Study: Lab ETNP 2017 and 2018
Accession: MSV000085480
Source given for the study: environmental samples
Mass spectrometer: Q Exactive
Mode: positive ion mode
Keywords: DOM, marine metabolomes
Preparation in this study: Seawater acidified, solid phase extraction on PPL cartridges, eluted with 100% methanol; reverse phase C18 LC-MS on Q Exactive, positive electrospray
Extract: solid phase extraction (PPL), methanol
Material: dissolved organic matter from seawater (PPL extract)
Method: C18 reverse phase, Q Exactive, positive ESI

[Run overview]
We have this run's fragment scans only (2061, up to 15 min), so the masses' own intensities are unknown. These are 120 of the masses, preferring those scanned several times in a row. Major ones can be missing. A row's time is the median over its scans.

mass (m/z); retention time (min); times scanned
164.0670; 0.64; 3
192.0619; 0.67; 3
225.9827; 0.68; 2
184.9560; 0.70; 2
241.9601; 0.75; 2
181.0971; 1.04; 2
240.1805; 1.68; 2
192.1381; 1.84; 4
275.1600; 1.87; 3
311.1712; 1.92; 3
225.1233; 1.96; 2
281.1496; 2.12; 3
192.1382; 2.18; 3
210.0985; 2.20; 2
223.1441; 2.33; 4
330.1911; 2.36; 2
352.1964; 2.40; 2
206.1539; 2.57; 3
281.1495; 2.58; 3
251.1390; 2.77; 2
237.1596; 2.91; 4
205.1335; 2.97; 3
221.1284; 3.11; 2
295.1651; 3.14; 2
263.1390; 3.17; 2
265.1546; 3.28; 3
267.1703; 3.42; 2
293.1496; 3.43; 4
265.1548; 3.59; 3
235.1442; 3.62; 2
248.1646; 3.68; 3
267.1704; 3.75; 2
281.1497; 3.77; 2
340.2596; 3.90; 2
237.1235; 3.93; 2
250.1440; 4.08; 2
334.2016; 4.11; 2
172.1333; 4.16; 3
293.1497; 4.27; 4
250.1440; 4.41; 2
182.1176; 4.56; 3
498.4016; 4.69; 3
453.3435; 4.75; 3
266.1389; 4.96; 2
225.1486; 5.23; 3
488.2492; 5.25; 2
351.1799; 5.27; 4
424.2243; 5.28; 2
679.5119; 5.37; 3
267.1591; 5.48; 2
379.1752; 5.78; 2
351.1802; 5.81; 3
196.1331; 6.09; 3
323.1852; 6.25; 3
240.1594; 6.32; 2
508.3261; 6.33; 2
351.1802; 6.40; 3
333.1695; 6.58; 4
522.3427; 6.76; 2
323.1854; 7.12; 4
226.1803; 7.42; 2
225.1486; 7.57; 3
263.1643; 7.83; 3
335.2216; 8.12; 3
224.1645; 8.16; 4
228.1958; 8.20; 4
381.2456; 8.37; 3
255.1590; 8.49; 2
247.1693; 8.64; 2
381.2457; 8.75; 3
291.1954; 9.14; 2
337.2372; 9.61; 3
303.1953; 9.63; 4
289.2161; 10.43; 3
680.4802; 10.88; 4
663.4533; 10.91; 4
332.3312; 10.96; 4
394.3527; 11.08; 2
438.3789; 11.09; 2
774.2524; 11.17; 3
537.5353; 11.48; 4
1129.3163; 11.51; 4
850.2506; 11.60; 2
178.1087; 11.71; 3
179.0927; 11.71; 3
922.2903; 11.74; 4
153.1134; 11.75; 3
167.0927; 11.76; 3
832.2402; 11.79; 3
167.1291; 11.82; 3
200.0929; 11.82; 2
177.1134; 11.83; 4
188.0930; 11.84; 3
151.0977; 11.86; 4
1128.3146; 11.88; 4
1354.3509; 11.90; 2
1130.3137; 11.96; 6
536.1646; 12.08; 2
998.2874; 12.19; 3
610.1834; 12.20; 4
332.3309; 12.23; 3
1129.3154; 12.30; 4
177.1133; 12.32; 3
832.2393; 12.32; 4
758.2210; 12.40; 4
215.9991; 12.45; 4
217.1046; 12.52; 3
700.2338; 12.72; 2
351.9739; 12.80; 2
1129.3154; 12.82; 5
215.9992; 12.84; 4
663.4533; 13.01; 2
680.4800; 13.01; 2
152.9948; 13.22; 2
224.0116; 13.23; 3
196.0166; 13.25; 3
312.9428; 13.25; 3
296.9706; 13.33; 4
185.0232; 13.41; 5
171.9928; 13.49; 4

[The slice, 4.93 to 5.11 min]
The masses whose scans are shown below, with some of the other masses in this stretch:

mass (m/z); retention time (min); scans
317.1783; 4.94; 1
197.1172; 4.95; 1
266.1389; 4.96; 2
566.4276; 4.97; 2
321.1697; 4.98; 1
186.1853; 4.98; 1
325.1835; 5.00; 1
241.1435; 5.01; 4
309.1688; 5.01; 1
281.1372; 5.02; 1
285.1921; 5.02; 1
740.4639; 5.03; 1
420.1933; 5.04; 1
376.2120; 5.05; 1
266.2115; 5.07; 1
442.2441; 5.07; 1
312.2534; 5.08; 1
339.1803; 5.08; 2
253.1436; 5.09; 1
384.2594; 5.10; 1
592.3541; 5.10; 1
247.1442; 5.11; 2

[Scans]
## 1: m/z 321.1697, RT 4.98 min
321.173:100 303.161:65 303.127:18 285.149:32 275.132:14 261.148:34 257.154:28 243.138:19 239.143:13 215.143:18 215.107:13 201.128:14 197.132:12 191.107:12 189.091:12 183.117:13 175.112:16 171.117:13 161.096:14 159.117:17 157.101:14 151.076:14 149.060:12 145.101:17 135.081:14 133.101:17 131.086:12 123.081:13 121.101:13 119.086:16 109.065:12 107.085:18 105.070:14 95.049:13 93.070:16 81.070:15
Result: Losses from the precursor: 2 H2O to 285.149, C2H4O2 to 261.148, CH2O2 + H2O to 257.154, C6H10O5 to 159.117. Small ions: 171.117 C13H15+, 159.117 C12H15+, 157.101 C12H13+, 151.076 C9H11O2+, 145.101 C11H13+, 135.081 C9H11O+, 133.101 C10H13+, 131.086 C10H11+, 123.081 C8H11O+, 121.101 C9H13+, 119.086 C9H11+, 109.065 C7H9O+, 107.085 C8H11+, 105.070 C8H9+, 95.049 C6H7O+, 93.070 C7H9+, 81.070 C6H9+. Formula: undetermined. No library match.

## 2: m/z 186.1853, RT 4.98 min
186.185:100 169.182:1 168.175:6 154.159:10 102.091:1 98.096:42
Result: C11H24NO+; most likely C11H23NO as [M+H]+. No structure assigned. (p = 0.96).
Assigned peaks: 98.096 C6H12N+ loss of C5H12O | 154.159 C10H20N+ loss of CH4O | 168.175 C11H22N+ loss of H2O | 186.185 C11H24NO+ precursor
Chance of each structure for C11H23NO [M+H]+: 1-hexyl-1-oxidopiperidin-1-ium, CCCCCC[N+]1([O-])CCCCC1 (0.29) | other (0.71)

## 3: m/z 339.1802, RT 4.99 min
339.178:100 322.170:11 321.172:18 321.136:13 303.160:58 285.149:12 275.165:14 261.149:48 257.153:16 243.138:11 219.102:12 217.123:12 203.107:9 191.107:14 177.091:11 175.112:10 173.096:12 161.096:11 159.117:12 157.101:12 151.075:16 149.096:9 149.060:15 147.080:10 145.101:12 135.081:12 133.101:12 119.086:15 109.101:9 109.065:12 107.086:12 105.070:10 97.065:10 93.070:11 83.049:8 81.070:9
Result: C18H27O6+; most likely C18H26O6 as [M+H]+. No structure assigned. (p = 0.94).
Assigned peaks: 81.070 C6H9+ | 83.049 C5H7O+ | 93.070 C7H9+ | 97.065 C6H9O+ | 105.070 C8H9+ | 107.086 C8H11+ | 109.065 C7H9O+ | 109.101 C8H13+ | 119.086 C9H11+ | 133.101 C10H13+ | 135.081 C9H11O+ | 145.101 C11H13+ | 147.080 C10H11O+ | 149.060 C9H9O2+ | 149.096 C10H13O+ | 151.075 C9H11O2+ | 157.101 C12H13+ | 159.117 C12H15+ | 161.096 C11H13O+ | 173.096 C12H13O+ | 175.112 C12H15O+ | 177.091 C11H13O2+ | 191.107 C12H15O2+ | 203.107 C13H15O2+ | 219.102 C13H15O3+ | 243.138 C16H19O2+ | 257.153 C17H21O2+ | 261.149 C16H21O3+ loss of C2H6O3 | 275.165 C17H23O3+ loss of CH2O2 + H2O | 285.149 C18H21O3+ loss of 3 H2O | 303.160 C18H23O4+ loss of 2 H2O | 339.178 C18H27O6+ precursor

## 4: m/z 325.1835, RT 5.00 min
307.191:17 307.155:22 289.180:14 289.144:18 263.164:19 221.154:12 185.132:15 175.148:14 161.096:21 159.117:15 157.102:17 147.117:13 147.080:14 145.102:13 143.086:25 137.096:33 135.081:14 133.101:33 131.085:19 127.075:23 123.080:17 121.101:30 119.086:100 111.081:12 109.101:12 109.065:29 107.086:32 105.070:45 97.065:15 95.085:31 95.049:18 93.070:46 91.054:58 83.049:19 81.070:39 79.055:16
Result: Best ion formula, uncertain: C18H29O3S+. This spectrum alone may not be enough to confirm it. (p = 0.56).
Assigned peaks: 79.055 C6H7+ | 81.070 C6H9+ | 83.049 C5H7O+ | 91.054 C7H7+ | 93.070 C7H9+ | 95.049 C6H7O+ | 95.085 C7H11+ | 97.065 C6H9O+ | 105.070 C8H9+ | 107.086 C8H11+ | 109.065 C7H9O+ | 109.101 C8H13+ | 111.081 C7H11O+ | 119.086 C9H11+ | 121.101 C9H13+ | 123.080 C8H11O+ | 127.075 C7H11O2+ | 131.085 C10H11+ | 133.101 C10H13+ | 135.081 C9H11O+ | 137.096 C9H13O+ | 143.086 C11H11+ | 145.102 C11H13+ | 147.080 C10H11O+ | 147.117 C11H15+ | 157.102 C12H13+ | 159.117 C12H15+ | 161.096 C11H13O+ | 175.148 C13H19+ | 185.132 C14H17+ | 221.154 C14H21O2+ | 263.164 C16H23O3+ loss of C2H6S | 289.180 C18H25O3+

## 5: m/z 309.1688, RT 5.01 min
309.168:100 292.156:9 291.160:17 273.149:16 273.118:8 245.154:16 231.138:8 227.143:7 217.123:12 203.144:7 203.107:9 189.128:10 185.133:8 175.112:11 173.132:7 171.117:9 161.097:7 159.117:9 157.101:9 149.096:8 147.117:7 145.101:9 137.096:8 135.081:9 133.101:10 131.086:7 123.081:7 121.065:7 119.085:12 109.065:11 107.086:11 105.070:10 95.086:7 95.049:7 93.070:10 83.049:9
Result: C17H25O5+; most likely C17H24O5 as [M+H]+. No structure assigned. (p = 0.84).
Assigned peaks: 83.049 C5H7O+ | 93.070 C7H9+ | 95.049 C6H7O+ | 95.086 C7H11+ | 105.070 C8H9+ | 107.086 C8H11+ | 109.065 C7H9O+ | 119.085 C9H11+ | 121.065 C8H9O+ | 123.081 C8H11O+ | 131.086 C10H11+ | 133.101 C10H13+ | 135.081 C9H11O+ | 137.096 C9H13O+ | 145.101 C11H13+ | 147.117 C11H15+ | 149.096 C10H13O+ | 157.101 C12H13+ | 159.117 C12H15+ | 161.097 C11H13O+ | 171.117 C13H15+ | 173.132 C13H17+ | 175.112 C12H15O+ | 185.133 C14H17+ | 189.128 C13H17O+ | 203.107 C13H15O2+ | 203.144 C14H19O+ | 217.123 C14H17O2+ loss of C3H8O3 | 227.143 C16H19O+ | 231.138 C15H19O2+ loss of C2H6O3 | 245.154 C16H21O2+ loss of CH2O2 + H2O | 273.149 C17H21O3+ loss of 2 H2O | 309.168 C17H25O5+ precursor

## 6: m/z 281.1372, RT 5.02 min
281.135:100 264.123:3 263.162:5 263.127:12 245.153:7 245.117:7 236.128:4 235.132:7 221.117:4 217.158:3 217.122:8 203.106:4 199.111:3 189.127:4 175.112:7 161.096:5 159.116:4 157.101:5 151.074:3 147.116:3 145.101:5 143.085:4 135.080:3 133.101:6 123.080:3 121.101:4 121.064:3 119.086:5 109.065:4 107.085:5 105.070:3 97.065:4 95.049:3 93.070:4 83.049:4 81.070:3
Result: Losses from the precursor: H2O to 263.127, 2 H2O to 245.117, CH2O2 to 235.132, CH2O2 + H2O to 217.122. Small ions: 161.096 C11H13O+, 145.101 C11H13+, 143.085 C11H11+, 135.080 C9H11O+, 133.101 C10H13+, 121.101 C9H13+, 121.064 C8H9O+, 119.086 C9H11+, 109.065 C7H9O+, 107.085 C8H11+, 105.070 C8H9+, 97.065 C6H9O+, 95.049 C6H7O+, 93.070 C7H9+, 83.049 C5H7O+, 81.070 C6H9+. Formula: undetermined. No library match.

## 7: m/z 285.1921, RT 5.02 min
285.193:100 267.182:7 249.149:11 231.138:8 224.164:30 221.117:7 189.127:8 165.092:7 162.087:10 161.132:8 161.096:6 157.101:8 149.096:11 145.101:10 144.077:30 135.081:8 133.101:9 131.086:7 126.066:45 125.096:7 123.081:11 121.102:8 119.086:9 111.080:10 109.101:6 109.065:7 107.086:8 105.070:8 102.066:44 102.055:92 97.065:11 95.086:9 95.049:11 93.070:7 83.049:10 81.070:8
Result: Formula candidates: C13H25N4O3+, score 0.89. If right, neutral C13H24N4O3, [M+H]+. Assuming C13H25N4O3+: assigned product ions: 267.182 C13H23N4O2+, 165.092 C10H13O2+, 162.087 C5H12N3O3+, 161.096 C11H13O+, 149.096 C10H13O+, 145.101 C11H13+, 144.077 C5H10N3O2+, 135.081 C9H11O+, 133.101 C10H13+, 131.086 C10H11+, 126.066 C5H8N3O+, 125.096 C8H13O+, 123.081 C8H11O+, 121.102 C9H13+, 119.086 C9H11+, 111.080 C7H11O+, 109.101 C8H13+, 109.065 C7H9O+, 107.086 C8H11+, 105.070 C8H9+, 102.066 C3H8N3O+, 102.055 C4H8NO2+, 97.065 C6H9O+, 95.086 C7H11+, 95.049 C6H7O+, 93.070 C7H9+, 83.049 C5H7O+, 81.070 C6H9+. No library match.

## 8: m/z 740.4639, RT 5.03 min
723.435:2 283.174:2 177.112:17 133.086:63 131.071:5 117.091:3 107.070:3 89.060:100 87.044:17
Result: [M+NH4]+ of C32H66O17, probably HO-PEG16-OH, OCCOCCOCCOCCOCCOCCOCCOCCOCCOCCOCCOCCOCCOCCOCCOCCO. (p = 0.84).
Assigned peaks: 87.044 C4H7O2+ | 89.060 C4H9O2+ (*CCOCCO) | 131.071 C6H11O3+ | 133.086 C6H13O3+ (*CCOCCOCCO) | 177.112 C8H17O4+ (*CCOCCOCCOCCO)
Chance of each structure for C32H66O17 [M+NH4]+: HO-PEG16-OH, OCCOCCOCCOCCOCCOCCOCCOCCOCCOCCOCCOCCOCCOCCOCCOCCO (0.84) | other (0.16)

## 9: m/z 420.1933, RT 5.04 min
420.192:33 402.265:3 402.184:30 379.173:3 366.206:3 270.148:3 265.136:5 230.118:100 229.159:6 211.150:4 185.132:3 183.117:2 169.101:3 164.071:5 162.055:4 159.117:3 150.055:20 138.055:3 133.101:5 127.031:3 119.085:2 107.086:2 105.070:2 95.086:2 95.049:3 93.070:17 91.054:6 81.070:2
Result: Losses from the precursor: H2O to 402.184. Small ions: 93.070 C7H9+, 91.054 C7H7+. Formula candidates: C23H31ClNO4+, score 0.10. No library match.

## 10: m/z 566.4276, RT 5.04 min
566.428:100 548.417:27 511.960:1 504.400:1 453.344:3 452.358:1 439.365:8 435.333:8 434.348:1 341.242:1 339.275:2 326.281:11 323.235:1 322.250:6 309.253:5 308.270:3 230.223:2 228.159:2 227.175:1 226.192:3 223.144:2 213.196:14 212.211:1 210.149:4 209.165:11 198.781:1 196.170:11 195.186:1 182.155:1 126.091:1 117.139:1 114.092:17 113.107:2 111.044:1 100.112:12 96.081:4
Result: C30H56N5O5+; most likely C30H55N5O5 as [M+H]+. No structure assigned. (p = 0.95).
Assigned peaks: 96.081 C6H10N+ | 100.112 C6H14N+ | 111.044 C6H7O2+ | 113.107 C6H13N2+ | 114.092 C6H12NO+ | 117.139 C6H17N2+ | 126.091 C7H12NO+ | 182.155 C11H20NO+ | 196.170 C12H22NO+ | 209.165 C12H21N2O+ | 210.149 C12H20NO2+ | 213.196 C12H25N2O+ | 223.144 C12H19N2O2+ | 226.192 C12H24N3O+ | 228.159 C12H22NO3+ | 230.223 C12H28N3O+ | 308.270 C18H34N3O+ | 309.253 C18H33N2O2+ | 322.250 C18H32N3O2+ | 326.281 C18H36N3O2+ | 339.275 C18H35N4O2+ | 435.333 C24H43N4O3+ | 439.365 C24H47N4O3+ | 453.344 C24H45N4O4+ | 548.417 C30H54N5O4+ loss of H2O | 566.428 C30H56N5O5+ precursor

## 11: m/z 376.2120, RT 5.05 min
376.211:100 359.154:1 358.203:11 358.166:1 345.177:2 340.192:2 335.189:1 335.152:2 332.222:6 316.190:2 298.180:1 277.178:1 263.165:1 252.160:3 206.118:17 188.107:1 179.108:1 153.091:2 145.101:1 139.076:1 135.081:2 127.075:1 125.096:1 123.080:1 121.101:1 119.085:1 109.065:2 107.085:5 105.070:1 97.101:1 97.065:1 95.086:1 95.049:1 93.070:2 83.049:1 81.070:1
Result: Composition C21H30NO5+; not identified further. (p = 1.00).
Assigned peaks: 81.070 C6H9+ | 83.049 C5H7O+ | 93.070 C7H9+ | 95.049 C6H7O+ | 95.086 C7H11+ | 97.065 C6H9O+ | 97.101 C7H13+ | 105.070 C8H9+ | 107.085 C8H11+ | 109.065 C7H9O+ | 119.085 C9H11+ | 121.101 C9H13+ | 123.080 C8H11O+ | 125.096 C8H13O+ | 127.075 C7H11O2+ | 135.081 C9H11O+ | 139.076 C8H11O2+ | 145.101 C11H13+ | 153.091 C9H13O2+ | 179.108 C11H15O2+ | 188.107 C12H14NO+ | 206.118 C12H16NO2+ | 252.160 C14H22NO3+ | 263.165 C16H23O3+ | 298.180 C19H24NO2+ loss of C2H6O3 | 332.222 C20H30NO3+ loss of CO2 | 376.211 C21H30NO5+ precursor

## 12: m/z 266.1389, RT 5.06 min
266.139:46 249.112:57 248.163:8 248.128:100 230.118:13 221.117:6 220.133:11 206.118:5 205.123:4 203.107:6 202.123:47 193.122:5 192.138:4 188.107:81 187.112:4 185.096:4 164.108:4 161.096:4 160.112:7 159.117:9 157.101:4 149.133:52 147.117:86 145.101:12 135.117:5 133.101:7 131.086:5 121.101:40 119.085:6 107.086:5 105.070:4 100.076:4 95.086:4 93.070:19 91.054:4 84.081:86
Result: Composition C14H20NO4+; not identified further. (p = 0.99).
Assigned peaks: 84.081 C5H10N+ | 93.070 C7H9+ | 105.070 C8H9+ | 107.086 C8H11+ | 119.085 C9H11+ | 121.101 C9H13+ | 131.086 C10H11+ | 133.101 C10H13+ | 135.117 C10H15+ | 145.101 C11H13+ | 147.117 C11H15+ | 149.133 C11H17+ | 157.101 C12H13+ | 159.117 C12H15+ | 160.112 C11H14N+ | 188.107 C12H14NO+ loss of C2H6O3 | 192.138 C12H18NO+ loss of C2H2O3 | 193.122 C12H17O2+ loss of C2H3NO2 | 202.123 C13H16NO+ loss of CH2O2 + H2O | 203.107 C13H15O2+ loss of CH5NO2 | 205.123 C13H17O2+ loss of CH3NO2 | 206.118 C12H16NO2+ loss of C2H4O2 | 220.133 C13H18NO2+ loss of CH2O2 | 221.117 C13H17O3+ loss of CH3NO | 230.118 C14H16NO2+ loss of 2 H2O | 248.128 C14H18NO3+ loss of H2O | 249.112 C14H17O4+ loss of NH3 | 266.139 C14H20NO4+ precursor

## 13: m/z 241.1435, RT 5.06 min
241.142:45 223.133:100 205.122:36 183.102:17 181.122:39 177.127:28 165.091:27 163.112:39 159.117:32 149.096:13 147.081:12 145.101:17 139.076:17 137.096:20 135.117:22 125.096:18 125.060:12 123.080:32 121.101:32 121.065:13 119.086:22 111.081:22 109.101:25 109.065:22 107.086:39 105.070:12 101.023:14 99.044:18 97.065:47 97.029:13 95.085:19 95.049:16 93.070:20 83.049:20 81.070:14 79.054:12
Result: C13H21O4+; most likely C13H20O4 as [M+H]+. No structure assigned. (p = 0.83).
Assigned peaks: 79.054 C6H7+ | 81.070 C6H9+ | 83.049 C5H7O+ | 93.070 C7H9+ | 95.049 C6H7O+ | 95.085 C7H11+ | 97.029 C5H5O2+ | 97.065 C6H9O+ | 99.044 C5H7O2+ | 101.023 C4H5O3+ | 105.070 C8H9+ | 107.086 C8H11+ | 109.065 C7H9O+ | 109.101 C8H13+ | 111.081 C7H11O+ | 119.086 C9H11+ | 121.065 C8H9O+ | 121.101 C9H13+ | 123.080 C8H11O+ | 125.060 C7H9O2+ | 125.096 C8H13O+ | 135.117 C10H15+ | 137.096 C9H13O+ | 139.076 C8H11O2+ | 145.101 C11H13+ | 147.081 C10H11O+ | 149.096 C10H13O+ loss of C3H8O3 | 159.117 C12H15+ | 163.112 C11H15O+ loss of C2H6O3 | 165.091 C10H13O2+ loss of C3H8O2 | 177.127 C12H17O+ loss of CH2O2 + H2O | 181.122 C11H17O2+ loss of C2H4O2 | 183.102 C10H15O3+ loss of C3H6O | 205.122 C13H17O2+ loss of 2 H2O | 223.133 C13H19O3+ loss of H2O | 241.142 C13H21O4+ precursor

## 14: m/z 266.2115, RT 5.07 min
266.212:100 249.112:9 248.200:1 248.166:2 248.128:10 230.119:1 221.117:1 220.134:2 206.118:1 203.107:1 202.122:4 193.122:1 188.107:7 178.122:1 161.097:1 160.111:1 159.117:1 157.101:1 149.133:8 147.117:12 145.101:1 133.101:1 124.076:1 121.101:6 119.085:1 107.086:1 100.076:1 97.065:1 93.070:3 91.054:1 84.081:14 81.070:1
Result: Best ion formula, uncertain: C16H28NO2+. (p = 0.65).
Assigned peaks: 81.070 C6H9+ | 84.081 C5H10N+ | 93.070 C7H9+ | 97.065 C6H9O+ | 100.076 C5H10NO+ | 107.086 C8H11+ | 119.085 C9H11+ | 121.101 C9H13+ | 124.076 C7H10NO+ | 133.101 C10H13+ | 145.101 C11H13+ | 147.117 C11H15+ | 149.133 C11H17+ | 178.122 C11H16NO+ loss of C5H12O | 193.122 C12H17O2+ loss of C4H11N | 266.212 C16H28NO2+ precursor

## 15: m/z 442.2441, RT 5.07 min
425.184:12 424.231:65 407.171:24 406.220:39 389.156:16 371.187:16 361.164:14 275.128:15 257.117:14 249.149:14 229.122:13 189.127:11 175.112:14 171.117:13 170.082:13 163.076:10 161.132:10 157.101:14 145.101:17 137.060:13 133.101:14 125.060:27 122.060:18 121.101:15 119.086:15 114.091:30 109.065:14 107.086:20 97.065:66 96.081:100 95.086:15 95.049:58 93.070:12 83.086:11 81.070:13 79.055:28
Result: Composition C22H36NO8+; not identified further. (p = 0.90).
Assigned peaks: 79.055 C6H7+ | 81.070 C6H9+ | 83.086 C6H11+ | 93.070 C7H9+ | 95.049 C6H7O+ | 95.086 C7H11+ | 96.081 C6H10N+ | 97.065 C6H9O+ | 107.086 C8H11+ | 109.065 C7H9O+ | 114.091 C6H12NO+ | 119.086 C9H11+ | 121.101 C9H13+ | 122.060 C7H8NO+ | 125.060 C7H9O2+ | 133.101 C10H13+ | 137.060 C8H9O2+ | 145.101 C11H13+ | 157.101 C12H13+ | 161.132 C12H17+ | 163.076 C10H11O2+ | 170.082 C8H12NO3+ | 171.117 C13H15+ | 175.112 C12H15O+ | 189.127 C13H17O+ | 229.122 C15H17O2+ | 249.149 C15H21O3+ | 361.164 C20H25O6+

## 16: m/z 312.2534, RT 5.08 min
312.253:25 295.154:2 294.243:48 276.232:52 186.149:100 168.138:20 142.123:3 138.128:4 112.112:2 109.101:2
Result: C18H34NO3+; most likely C18H33NO3 as [M+H]+. No structure assigned. (p = 0.87).
Assigned peaks: 168.138 C10H18NO+ | 186.149 C10H20NO2+ | 276.232 C18H30NO+ loss of 2 H2O | 294.243 C18H32NO2+ loss of H2O | 312.253 C18H34NO3+ precursor

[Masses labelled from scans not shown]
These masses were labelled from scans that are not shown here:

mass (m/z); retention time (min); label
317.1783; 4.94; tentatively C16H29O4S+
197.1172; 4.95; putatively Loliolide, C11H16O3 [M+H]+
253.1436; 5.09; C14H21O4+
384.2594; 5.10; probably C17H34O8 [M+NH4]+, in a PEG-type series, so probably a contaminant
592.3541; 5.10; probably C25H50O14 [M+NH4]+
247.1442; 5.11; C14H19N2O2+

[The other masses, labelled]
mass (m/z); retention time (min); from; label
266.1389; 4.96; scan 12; C14H20NO4+
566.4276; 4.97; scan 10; probably C30H55N5O5 [M+H]+
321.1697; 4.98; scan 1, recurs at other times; unlabelled (perhaps background, or a peak's tail)
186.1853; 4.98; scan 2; probably C11H23NO [M+H]+
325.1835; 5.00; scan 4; tentatively C18H29O3S+
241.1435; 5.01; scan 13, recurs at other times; probably C13H20O4 [M+H]+ (perhaps background, or a peak's tail)
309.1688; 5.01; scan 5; probably C17H24O5 [M+H]+
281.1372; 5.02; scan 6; unlabelled
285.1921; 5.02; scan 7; unlabelled
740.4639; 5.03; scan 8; likely HO-PEG16-OH, C32H66O17 [M+NH4]+, usually a lab contaminant
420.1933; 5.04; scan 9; unlabelled
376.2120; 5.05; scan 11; C21H30NO5+
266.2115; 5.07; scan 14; tentatively C16H28NO2+
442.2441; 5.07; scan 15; C22H36NO8+
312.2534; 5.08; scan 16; probably C18H33NO3 [M+H]+
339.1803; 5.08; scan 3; probably C18H26O6 [M+H]+